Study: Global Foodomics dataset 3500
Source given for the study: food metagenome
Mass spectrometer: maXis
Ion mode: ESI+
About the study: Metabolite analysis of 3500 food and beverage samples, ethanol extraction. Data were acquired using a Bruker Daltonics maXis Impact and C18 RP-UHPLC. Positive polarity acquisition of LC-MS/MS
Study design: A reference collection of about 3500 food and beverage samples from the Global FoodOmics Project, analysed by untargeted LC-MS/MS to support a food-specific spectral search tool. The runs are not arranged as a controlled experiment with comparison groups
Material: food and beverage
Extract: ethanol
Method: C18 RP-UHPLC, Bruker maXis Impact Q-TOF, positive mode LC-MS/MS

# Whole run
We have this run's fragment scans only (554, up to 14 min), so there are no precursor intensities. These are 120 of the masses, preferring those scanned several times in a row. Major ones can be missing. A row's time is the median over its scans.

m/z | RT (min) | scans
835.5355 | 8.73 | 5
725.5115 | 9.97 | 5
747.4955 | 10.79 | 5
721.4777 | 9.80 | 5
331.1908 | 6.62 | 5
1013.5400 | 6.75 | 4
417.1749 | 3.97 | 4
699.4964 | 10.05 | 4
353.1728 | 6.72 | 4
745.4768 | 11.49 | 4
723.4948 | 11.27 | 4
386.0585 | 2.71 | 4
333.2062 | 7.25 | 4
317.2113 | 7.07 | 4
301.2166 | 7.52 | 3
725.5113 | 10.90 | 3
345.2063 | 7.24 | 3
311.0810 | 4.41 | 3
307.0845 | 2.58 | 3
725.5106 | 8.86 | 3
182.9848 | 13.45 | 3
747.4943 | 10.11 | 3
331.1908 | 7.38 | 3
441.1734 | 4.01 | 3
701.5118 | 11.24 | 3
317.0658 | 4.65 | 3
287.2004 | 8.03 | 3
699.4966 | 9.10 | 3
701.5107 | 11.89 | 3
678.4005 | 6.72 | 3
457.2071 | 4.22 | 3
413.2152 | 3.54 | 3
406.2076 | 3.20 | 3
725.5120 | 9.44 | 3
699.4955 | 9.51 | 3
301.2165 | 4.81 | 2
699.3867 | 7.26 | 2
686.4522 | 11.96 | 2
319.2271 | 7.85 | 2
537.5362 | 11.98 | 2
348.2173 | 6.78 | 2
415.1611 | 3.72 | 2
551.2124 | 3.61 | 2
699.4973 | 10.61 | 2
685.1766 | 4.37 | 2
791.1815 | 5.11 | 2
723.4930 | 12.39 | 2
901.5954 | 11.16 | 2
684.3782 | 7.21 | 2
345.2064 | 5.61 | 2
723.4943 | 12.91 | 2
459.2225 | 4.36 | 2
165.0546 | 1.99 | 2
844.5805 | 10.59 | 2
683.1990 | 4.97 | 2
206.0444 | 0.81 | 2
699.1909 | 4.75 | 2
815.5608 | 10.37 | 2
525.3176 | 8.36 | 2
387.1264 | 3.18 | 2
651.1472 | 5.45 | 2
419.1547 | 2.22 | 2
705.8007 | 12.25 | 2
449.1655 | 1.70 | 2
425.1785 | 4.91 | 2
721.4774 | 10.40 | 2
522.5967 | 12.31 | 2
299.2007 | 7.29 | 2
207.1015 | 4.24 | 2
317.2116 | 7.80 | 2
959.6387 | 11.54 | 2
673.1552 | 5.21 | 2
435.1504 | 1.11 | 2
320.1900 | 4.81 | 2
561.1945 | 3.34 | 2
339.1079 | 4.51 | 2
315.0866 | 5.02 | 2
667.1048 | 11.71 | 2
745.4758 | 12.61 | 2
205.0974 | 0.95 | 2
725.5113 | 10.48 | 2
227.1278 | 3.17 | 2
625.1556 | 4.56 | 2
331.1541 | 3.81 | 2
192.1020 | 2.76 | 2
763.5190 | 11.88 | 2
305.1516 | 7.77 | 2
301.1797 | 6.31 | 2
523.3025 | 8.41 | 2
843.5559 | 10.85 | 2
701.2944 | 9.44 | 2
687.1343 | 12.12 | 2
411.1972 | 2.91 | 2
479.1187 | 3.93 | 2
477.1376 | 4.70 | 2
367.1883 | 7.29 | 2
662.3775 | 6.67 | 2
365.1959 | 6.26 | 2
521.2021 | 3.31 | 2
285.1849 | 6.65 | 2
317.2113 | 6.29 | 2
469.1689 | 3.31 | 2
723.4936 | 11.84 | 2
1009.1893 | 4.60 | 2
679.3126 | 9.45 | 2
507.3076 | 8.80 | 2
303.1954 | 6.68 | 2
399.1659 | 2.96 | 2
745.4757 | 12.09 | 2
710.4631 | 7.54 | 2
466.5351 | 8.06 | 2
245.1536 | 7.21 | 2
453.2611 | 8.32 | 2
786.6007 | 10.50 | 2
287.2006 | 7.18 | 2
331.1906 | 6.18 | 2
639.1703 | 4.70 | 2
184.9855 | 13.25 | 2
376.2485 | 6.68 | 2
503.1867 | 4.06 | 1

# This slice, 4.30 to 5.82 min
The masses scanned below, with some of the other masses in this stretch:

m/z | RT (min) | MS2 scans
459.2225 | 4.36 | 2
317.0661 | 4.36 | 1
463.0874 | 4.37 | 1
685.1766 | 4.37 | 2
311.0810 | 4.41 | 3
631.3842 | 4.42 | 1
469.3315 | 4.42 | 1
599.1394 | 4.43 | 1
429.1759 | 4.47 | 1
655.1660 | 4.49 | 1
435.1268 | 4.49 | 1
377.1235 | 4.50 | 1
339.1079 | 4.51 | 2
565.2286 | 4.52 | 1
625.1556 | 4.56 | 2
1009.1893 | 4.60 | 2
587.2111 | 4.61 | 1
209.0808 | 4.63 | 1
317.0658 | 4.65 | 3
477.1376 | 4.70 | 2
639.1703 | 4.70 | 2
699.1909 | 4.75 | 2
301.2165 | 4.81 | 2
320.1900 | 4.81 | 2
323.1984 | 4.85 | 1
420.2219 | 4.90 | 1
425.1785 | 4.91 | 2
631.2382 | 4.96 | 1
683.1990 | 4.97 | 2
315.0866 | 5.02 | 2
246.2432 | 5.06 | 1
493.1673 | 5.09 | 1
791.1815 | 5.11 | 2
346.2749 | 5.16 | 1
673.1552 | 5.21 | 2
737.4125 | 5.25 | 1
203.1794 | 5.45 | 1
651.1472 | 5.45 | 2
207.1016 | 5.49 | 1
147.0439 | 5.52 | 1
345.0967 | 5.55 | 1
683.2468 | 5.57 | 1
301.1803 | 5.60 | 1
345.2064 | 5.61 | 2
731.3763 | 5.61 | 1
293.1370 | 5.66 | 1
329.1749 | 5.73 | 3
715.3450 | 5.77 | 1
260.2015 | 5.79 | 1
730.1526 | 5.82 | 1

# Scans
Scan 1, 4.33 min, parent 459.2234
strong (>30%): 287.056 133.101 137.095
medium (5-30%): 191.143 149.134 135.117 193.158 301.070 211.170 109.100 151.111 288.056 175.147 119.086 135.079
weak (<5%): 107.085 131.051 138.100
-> Likely formula C22H34O10 ([M+H]+, ion C22H35O10+).

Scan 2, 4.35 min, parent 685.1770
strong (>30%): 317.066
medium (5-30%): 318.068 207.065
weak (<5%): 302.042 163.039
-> Ion formula C33H33O16+; adduct and structure open. Estimated probability 0.98. Class: Flavonoids.
Annotated peaks:
- 317.066 = C16H13O7+
- 207.065 = C11H11O4+
- 163.039 = C9H7O3+

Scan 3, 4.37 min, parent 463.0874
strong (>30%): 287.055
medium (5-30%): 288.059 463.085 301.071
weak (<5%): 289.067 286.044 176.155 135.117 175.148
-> Ion formula C21H19O12+; adduct and structure open. Estimated probability 0.99. Class: Flavonoids.
Annotated peaks:
- 463.085 = C21H19O12+ precursor
- 301.071 = C16H13O6+ loss of C5H6O6
- 287.055 = C15H11O6+ loss of C6H8O6
Chance of each structure:
- O=C(O)C1OC(Oc2cc3c(O)cc(O)cc3[o+]c2-c2ccc(O)c(O)c2)C(O)C(O)C1O as [M]+, p=0.10
- O=C(O)C1OC(Oc2cc(O)c3cc(O)c(-c4ccc(O)c(O)c4)[o+]c3c2)C(O)C(O)C1O as [M]+, p=0.05
- Luteolin 7-glucuronide, O=C(O)C1OC(Oc2cc(O)c3c(=O)cc(-c4ccc(O)c(O)c4)oc3c2)C(O)C(O)C1O as [M+H]+, p=0.04
- none of these, p=0.81

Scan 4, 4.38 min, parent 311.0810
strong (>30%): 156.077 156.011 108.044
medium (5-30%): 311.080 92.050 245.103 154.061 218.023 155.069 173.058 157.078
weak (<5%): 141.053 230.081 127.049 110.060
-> [M+H]+ of C12H14N4O4S, probably Sulfadimethoxine, COc1cc(NS(=O)(=O)c2ccc(N)cc2)nc(OC)n1. Estimated probability 0.79. Class: Benzene and substituted derivatives.
Annotated peaks:
- 311.080 = C12H15N4O4S+ precursor
- 245.103 = C12H13N4O2+ loss of H2O2S
- 218.023 = C6H8N3O4S+ (*S(=O)(=O)Nc1cc(OC)nc(OC)n1)
- 156.077 = C6H10N3O2+ (*Nc1cc(OC)nc(OC)n1)
- 156.011 = C6H6NO2S+ (*S(=O)(=O)c1ccc(N)cc1)
- 154.061 = C6H8N3O2+ (*Nc1cc(OC)nc(OC)n1)
- 108.044 = C6H6NO+
- 92.050 = C6H6N+ (*c1ccc(N)cc1)
Chance of each structure for C12H14N4O4S [M+H]+:
- Sulfadimethoxine, COc1cc(NS(=O)(=O)c2ccc(N)cc2)nc(OC)n1, p=0.79
- sulphamoprine, COc1cc(OC)nc(NS(=O)(=O)c2ccc(N)cc2)n1, p=0.09
- Sulfadoxine, COc1ncnc(NS(=O)(=O)c2ccc(N)cc2)c1OC, p=0.05
- none of these, p=0.07

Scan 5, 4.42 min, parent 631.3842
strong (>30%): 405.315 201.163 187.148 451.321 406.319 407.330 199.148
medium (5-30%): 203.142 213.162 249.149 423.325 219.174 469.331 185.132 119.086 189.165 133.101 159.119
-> Ion formula C36H55O9+; adduct and structure open. Estimated probability 0.97.
Annotated peaks:
- 469.331 = C30H45O4+ loss of C6H10O5
- 451.321 = C30H43O3+ loss of C6H12O6
- 423.325 = C29H43O2+
- 407.330 = C29H43O+
- 405.315 = C29H41O+
- 249.149 = C15H21O3+
- 219.174 = C15H23O+
- 201.163 = C15H21+
- 199.148 = C15H19+
- 189.165 = C14H21+
- 187.148 = C14H19+
- 185.132 = C14H17+
- 133.101 = C10H13+
- 119.086 = C9H11+

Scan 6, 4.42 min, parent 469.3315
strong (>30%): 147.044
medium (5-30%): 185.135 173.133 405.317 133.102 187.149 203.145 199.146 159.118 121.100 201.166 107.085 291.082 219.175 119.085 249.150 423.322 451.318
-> Ion formula C30H45O4+; adduct and structure open. Estimated probability 0.99. Class: Prenol lipids.
Annotated peaks:
- 173.133 = C13H17+
- 159.118 = C12H15+
- 147.044 = C9H7O2+
- 133.102 = C10H13+
- 121.100 = C9H13+
- 119.085 = C9H11+
- 107.085 = C8H11+

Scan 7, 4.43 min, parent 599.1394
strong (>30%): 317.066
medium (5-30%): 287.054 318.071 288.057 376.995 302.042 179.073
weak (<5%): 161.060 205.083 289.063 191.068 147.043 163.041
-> Tentative composition C29H27O14+. Estimated probability 0.63.
Annotated peaks:
- 317.066 = C16H13O7+
- 287.054 = C15H11O6+
- 161.060 = C10H9O2+

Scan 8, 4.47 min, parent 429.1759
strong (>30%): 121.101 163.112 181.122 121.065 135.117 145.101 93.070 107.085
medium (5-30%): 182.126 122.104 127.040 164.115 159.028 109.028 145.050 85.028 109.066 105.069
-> Likely formula C20H28O10 ([M+H]+, ion C20H29O10+). Estimated probability 0.87.
Annotated peaks:
- 181.122 = C11H17O2+
- 163.112 = C11H15O+
- 145.101 = C11H13+
- 145.050 = C6H9O4+
- 135.117 = C10H15+
- 127.040 = C6H7O3+
- 121.101 = C9H13+
- 121.065 = C8H9O+
- 109.028 = C6H5O2+
- 107.085 = C8H11+
- 105.069 = C8H9+
- 93.070 = C7H9+
- 85.028 = C4H5O2+

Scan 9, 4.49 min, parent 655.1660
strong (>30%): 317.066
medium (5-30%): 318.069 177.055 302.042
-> Ion formula C32H31O15+; adduct and structure open. Estimated probability 1.00. Class: Flavonoids.
Annotated peaks:
- 317.066 = C16H13O7+
- 177.055 = C10H9O3+

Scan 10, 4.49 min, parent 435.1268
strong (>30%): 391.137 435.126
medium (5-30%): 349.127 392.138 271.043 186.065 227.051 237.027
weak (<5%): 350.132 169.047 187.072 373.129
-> Likely formula C19H24O10 ([M+Na]+, ion C19H24NaO10+). Estimated probability 0.99.
Annotated peaks:
- 435.126 = C19H24NaO10+ precursor
- 391.137 = C18H24NaO8+ loss of CO2
- 349.127 = C16H22NaO7+ loss of C3H2O3
- 271.043 = C9H12NaO8+ loss of C10H12O2
Chance of each structure for C19H24O10 [M+Na]+:
- C=CCc1ccc(OC2OC(COC(=O)CC(=O)O)C(O)C(O)C2O)c(OC)c1, p=0.34
- none of these, p=0.66

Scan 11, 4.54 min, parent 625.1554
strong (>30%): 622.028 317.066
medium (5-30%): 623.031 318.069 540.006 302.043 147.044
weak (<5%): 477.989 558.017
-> Ion formula C31H29O14+; adduct and structure open. A better scan would help confirm this. Much of the strong signal is not assigned to this ion.

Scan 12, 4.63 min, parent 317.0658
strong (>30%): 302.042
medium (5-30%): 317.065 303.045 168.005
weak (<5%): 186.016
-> Ion formula C16H13O7+; adduct and structure open. Estimated probability 1.00. Class: Flavonoids.
Annotated peaks:
- 317.065 = C16H13O7+ precursor
- 302.042 = C15H10O7+•
- 168.005 = C7H4O5+•

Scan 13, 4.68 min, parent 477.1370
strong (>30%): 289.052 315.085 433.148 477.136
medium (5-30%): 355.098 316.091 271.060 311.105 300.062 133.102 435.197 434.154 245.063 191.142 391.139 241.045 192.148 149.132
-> Tentative composition C21H26NaO11+. Estimated probability 0.66.
Annotated peaks:
- 477.136 = C21H26NaO11+ precursor
- 433.148 = C20H26NaO9+ loss of CO2
- 391.139 = C20H23O8+ loss of CH3NaO3
- 315.085 = C17H15O6+
- 289.052 = C9H14NaO9+ loss of C12H12O2
- 271.060 = C15H11O5+
- 245.063 = C8H14NaO7+
- 191.142 = C11H20NaO+
- 149.132 = C11H17+
- 133.102 = C10H13+

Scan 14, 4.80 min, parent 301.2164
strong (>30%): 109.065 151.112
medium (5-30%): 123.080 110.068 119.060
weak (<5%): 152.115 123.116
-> Ion formula C20H29O2+; adduct and structure open. Estimated probability 1.00.
Annotated peaks:
- 151.112 = C10H15O+ loss of C10H14O
- 123.080 = C8H11O+ loss of C12H18O
- 109.065 = C7H9O+ loss of C13H20O

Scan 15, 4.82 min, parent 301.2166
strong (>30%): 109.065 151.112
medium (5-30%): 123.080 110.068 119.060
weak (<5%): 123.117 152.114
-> Ion formula C20H29O2+; adduct and structure open. Estimated probability 1.00.
Annotated peaks:
- 151.112 = C10H15O+ loss of C10H14O
- 123.117 = C9H15+ loss of C11H14O2
- 123.080 = C8H11O+ loss of C12H18O
- 109.065 = C7H9O+ loss of C13H20O
Chance of each structure for C10H14O [2M+H]+:
- 4-Propylanisole, CCCc1ccc(OC)cc1, p=0.22
- Carvacrol, Cc1ccc(C(C)C)cc1O, p=0.06
- none of these, p=0.72

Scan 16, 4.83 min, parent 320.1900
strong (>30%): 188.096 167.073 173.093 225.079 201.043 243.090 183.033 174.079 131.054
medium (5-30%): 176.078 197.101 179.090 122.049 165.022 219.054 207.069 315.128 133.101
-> By mass alone: 133.101 C10H13+. No confident formula. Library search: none.

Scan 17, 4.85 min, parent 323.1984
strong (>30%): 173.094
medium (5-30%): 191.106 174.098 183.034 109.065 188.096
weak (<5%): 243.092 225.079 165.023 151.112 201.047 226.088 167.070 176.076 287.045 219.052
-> Tentative composition C20H28NaO2+. Estimated probability 0.84.
Annotated peaks:
- 173.094 = C10H14NaO+ loss of C10H14O
- 151.112 = C10H15O+ loss of C10H13NaO
- 109.065 = C7H9O+

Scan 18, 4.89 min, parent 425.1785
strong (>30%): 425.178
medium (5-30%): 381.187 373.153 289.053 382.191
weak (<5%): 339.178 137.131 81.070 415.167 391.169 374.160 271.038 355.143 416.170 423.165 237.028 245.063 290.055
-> Tentative composition C19H30NaO9+. A better scan would help confirm this.

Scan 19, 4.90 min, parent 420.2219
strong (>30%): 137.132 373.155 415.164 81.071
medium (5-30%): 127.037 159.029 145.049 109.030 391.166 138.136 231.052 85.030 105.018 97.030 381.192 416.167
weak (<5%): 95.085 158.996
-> Tentative composition C19H34NO9+. This ion alone may not settle the call.

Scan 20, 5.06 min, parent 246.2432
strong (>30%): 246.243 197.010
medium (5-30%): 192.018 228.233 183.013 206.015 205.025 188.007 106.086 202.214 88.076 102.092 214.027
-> Tentative composition C14H32NO2+.

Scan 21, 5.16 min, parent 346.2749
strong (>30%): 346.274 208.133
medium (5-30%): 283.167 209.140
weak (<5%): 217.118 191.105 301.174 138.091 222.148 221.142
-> Candidate ion formulas, none certain: C22H36NO2+, score 0.49. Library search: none.

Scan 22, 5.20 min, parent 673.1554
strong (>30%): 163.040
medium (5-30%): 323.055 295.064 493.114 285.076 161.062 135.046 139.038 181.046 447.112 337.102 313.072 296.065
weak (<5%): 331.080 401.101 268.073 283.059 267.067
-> Likely formula C35H28O14 ([M+H]+, ion C35H29O14+). Estimated probability 0.88.
Annotated peaks:
- 493.114 = C26H21O10+ loss of C9H8O4
- 401.101 = C24H17O6+
- 323.055 = C18H11O6+
- 313.072 = C17H13O6+
- 285.076 = C16H13O5+
- 163.040 = C9H7O3+
Chance of each structure for C35H28O14 [M+H]+:
- O=C(C=Cc1ccc(O)c(O)c1)OC(Cc1ccc(O)c2c1C(C(=O)OC=Cc1ccc(O)c(O)c1)C(c1ccc(O)c(O)c1)O2)C(=O)O (in silico), p=0.11
- none of these, p=0.89

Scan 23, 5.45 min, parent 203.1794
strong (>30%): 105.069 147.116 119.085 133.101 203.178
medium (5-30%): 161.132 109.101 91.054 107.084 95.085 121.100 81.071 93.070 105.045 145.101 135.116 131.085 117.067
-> Ion formula C15H23+; adduct and structure open. Estimated probability 1.00.
Annotated peaks:
- 203.178 = C15H23+ precursor
- 161.132 = C12H17+ loss of C3H6
- 147.116 = C11H15+ loss of C4H8
- 145.101 = C11H13+ loss of C4H10
- 133.101 = C10H13+ loss of C5H10
- 131.085 = C10H11+ loss of C5H12
- 121.100 = C9H13+ loss of C6H10
- 109.101 = C8H13+ loss of C7H10
- 105.069 = C8H9+ loss of C7H14
- 95.085 = C7H11+ loss of C8H12
- 93.070 = C7H9+ loss of C8H14
- 91.054 = C7H7+ loss of C8H16

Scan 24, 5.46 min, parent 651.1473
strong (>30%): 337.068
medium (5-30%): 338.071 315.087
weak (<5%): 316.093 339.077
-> Ion formula C34H28NaO12+; adduct and structure open. Estimated probability 0.96. Class: Isoflavonoids.
Annotated peaks:
- 337.068 = C17H14NaO6+
- 315.087 = C17H15O6+

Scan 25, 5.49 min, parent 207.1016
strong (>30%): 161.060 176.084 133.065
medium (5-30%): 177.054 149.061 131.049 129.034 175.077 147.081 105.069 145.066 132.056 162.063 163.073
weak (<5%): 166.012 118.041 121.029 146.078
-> Ion formula C12H15O3+; adduct and structure open. Estimated probability 1.00.
Annotated peaks:
- 176.084 = C11H12O2+•
- 161.060 = C10H9O2+ loss of C2H6O
- 147.081 = C10H11O+ loss of C2H4O2
- 145.066 = C10H9O+ loss of C2H6O2
- 133.065 = C9H9O+ loss of C3H6O2
- 131.049 = C9H7O+ loss of C3H8O2
- 129.034 = C9H5O+
- 105.069 = C8H9+ loss of C4H6O3

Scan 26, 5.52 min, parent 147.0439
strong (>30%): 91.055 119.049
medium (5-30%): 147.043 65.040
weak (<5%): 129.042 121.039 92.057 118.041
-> Ion formula C9H7O2+; adduct and structure open. Estimated probability 1.00.
Annotated peaks:
- 147.043 = C9H7O2+ precursor
- 119.049 = C8H7O+ loss of CO
- 91.055 = C7H7+ loss of C2O2

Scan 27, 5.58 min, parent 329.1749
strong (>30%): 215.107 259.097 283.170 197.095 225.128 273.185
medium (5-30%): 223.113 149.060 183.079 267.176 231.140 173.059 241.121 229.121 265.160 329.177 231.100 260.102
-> Ion formula C20H25O4+; adduct and structure open. Estimated probability 1.00.
Annotated peaks:
- 329.177 = C20H25O4+ precursor
- 283.170 = C19H23O2+ loss of CH2O2
- 273.185 = C18H25O2+ loss of C2O2
- 259.097 = C15H15O4+ loss of C5H10
- 225.128 = C16H17O+ loss of C4H8O3
- 215.107 = C14H15O2+ loss of C6H10O2
- 197.095 = C14H13O+ loss of C6H12O3
- 173.059 = C11H9O2+ loss of C9H16O2
- 149.060 = C9H9O2+ loss of C11H16O2

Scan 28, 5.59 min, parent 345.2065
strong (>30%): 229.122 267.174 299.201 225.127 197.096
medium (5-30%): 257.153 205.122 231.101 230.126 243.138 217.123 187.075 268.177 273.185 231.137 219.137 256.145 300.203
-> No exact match. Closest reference: carnosol, CC(C)c1cc2c(c(O)c1O)C13CCCC(C)(C)C1CC2OC3=O ([M+H]+ 331.1904), shifted by +14.0157 (+CH2). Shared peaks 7, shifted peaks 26. Likely C21H28O4, observed as [M+H]+. Probably one more CH2 (methylated form or homolog); the site is not known. The formula is firmer than the structure.
Annotated peaks:
- 299.201 = C20H27O2+ loss of CH2O2
- 267.174 = C19H23O+ loss of C2H6O3
- 257.153 = C17H21O2+ loss of C4H8O2
- 256.145 = C17H20O2+•
- 243.138 = C16H19O2+ loss of C5H10O2
- 229.122 = C15H17O2+ loss of C6H12O2
- 225.127 = C16H17O+ loss of C5H12O3
- 219.137 = C14H19O2+ loss of C7H10O2
- 217.123 = C14H17O2+ loss of C7H12O2
- 205.122 = C13H17O2+ loss of C8H12O2
- 197.096 = C14H13O+ loss of C7H16O3
- 187.075 = C12H11O2+ loss of C9H18O2

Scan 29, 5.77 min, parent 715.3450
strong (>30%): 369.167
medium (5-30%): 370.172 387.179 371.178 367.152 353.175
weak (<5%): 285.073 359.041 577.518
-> Tentative composition C40H52NaO10+. Estimated probability 0.81.
Annotated peaks:
- 387.179 = C20H28NaO6+
- 369.167 = C20H26NaO5+
- 367.152 = C20H24NaO5+
- 359.041 = C17H11O9+
- 353.175 = C22H25O4+
- 285.073 = C14H14NaO5+

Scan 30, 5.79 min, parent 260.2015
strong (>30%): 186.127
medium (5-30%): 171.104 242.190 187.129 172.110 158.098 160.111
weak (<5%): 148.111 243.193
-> Likely formula C17H25NO ([M+H]+, ion C17H26NO+). Estimated probability 0.80.
Annotated peaks:
- 242.190 = C17H24N+ loss of H2O
- 186.127 = C13H16N+ loss of C4H10O
- 171.104 = C12H13N+•

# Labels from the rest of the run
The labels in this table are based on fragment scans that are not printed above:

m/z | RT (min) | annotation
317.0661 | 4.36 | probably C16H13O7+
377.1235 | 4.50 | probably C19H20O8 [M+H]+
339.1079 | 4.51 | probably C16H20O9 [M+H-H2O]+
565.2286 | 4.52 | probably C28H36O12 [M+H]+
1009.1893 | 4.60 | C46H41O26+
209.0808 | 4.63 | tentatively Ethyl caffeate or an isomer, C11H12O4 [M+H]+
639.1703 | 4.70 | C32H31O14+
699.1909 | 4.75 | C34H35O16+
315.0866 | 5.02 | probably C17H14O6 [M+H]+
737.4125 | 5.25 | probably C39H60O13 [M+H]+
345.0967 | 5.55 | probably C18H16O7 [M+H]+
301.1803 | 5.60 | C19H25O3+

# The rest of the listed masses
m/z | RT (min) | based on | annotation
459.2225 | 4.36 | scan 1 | probably C22H34O10 [M+H]+
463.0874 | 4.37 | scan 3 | C21H19O12+
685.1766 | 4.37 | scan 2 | C33H33O16+
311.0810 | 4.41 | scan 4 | likely Sulfadimethoxine, C12H14N4O4S [M+H]+, often an added standard
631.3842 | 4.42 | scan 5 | C36H55O9+
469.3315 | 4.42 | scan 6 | C30H45O4+
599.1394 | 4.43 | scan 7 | tentatively C29H27O14+
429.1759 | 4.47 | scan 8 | probably C20H28O10 [M+H]+
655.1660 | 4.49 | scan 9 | C32H31O15+
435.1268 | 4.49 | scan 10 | probably C19H24O10 [M+Na]+
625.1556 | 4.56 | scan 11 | probably C31H29O14+ (the spectrum may be mixed)
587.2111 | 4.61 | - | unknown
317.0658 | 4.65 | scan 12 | C16H13O7+
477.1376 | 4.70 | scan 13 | tentatively C21H26NaO11+
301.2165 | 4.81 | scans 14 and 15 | C20H29O2+
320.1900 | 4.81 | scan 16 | unknown
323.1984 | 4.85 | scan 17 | tentatively C20H28NaO2+
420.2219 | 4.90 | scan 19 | tentatively C19H34NO9+
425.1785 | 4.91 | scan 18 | tentatively C19H30NaO9+
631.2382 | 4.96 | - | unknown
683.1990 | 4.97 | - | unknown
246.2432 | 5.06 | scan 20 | tentatively C14H32NO2+
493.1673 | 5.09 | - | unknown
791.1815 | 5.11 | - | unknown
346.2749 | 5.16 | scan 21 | unknown
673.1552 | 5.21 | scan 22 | probably C35H28O14 [M+H]+
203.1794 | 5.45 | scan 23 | C15H23+
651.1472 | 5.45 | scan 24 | C34H28NaO12+
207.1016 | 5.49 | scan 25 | C12H15O3+
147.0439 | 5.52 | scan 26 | C9H7O2+
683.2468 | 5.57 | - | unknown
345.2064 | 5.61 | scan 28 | probably C21H28O4 [M+H]+
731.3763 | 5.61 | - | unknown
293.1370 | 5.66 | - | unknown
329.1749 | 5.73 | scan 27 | C20H25O4+
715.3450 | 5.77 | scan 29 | tentatively C40H52NaO10+
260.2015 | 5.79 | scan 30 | probably C17H25NO [M+H]+
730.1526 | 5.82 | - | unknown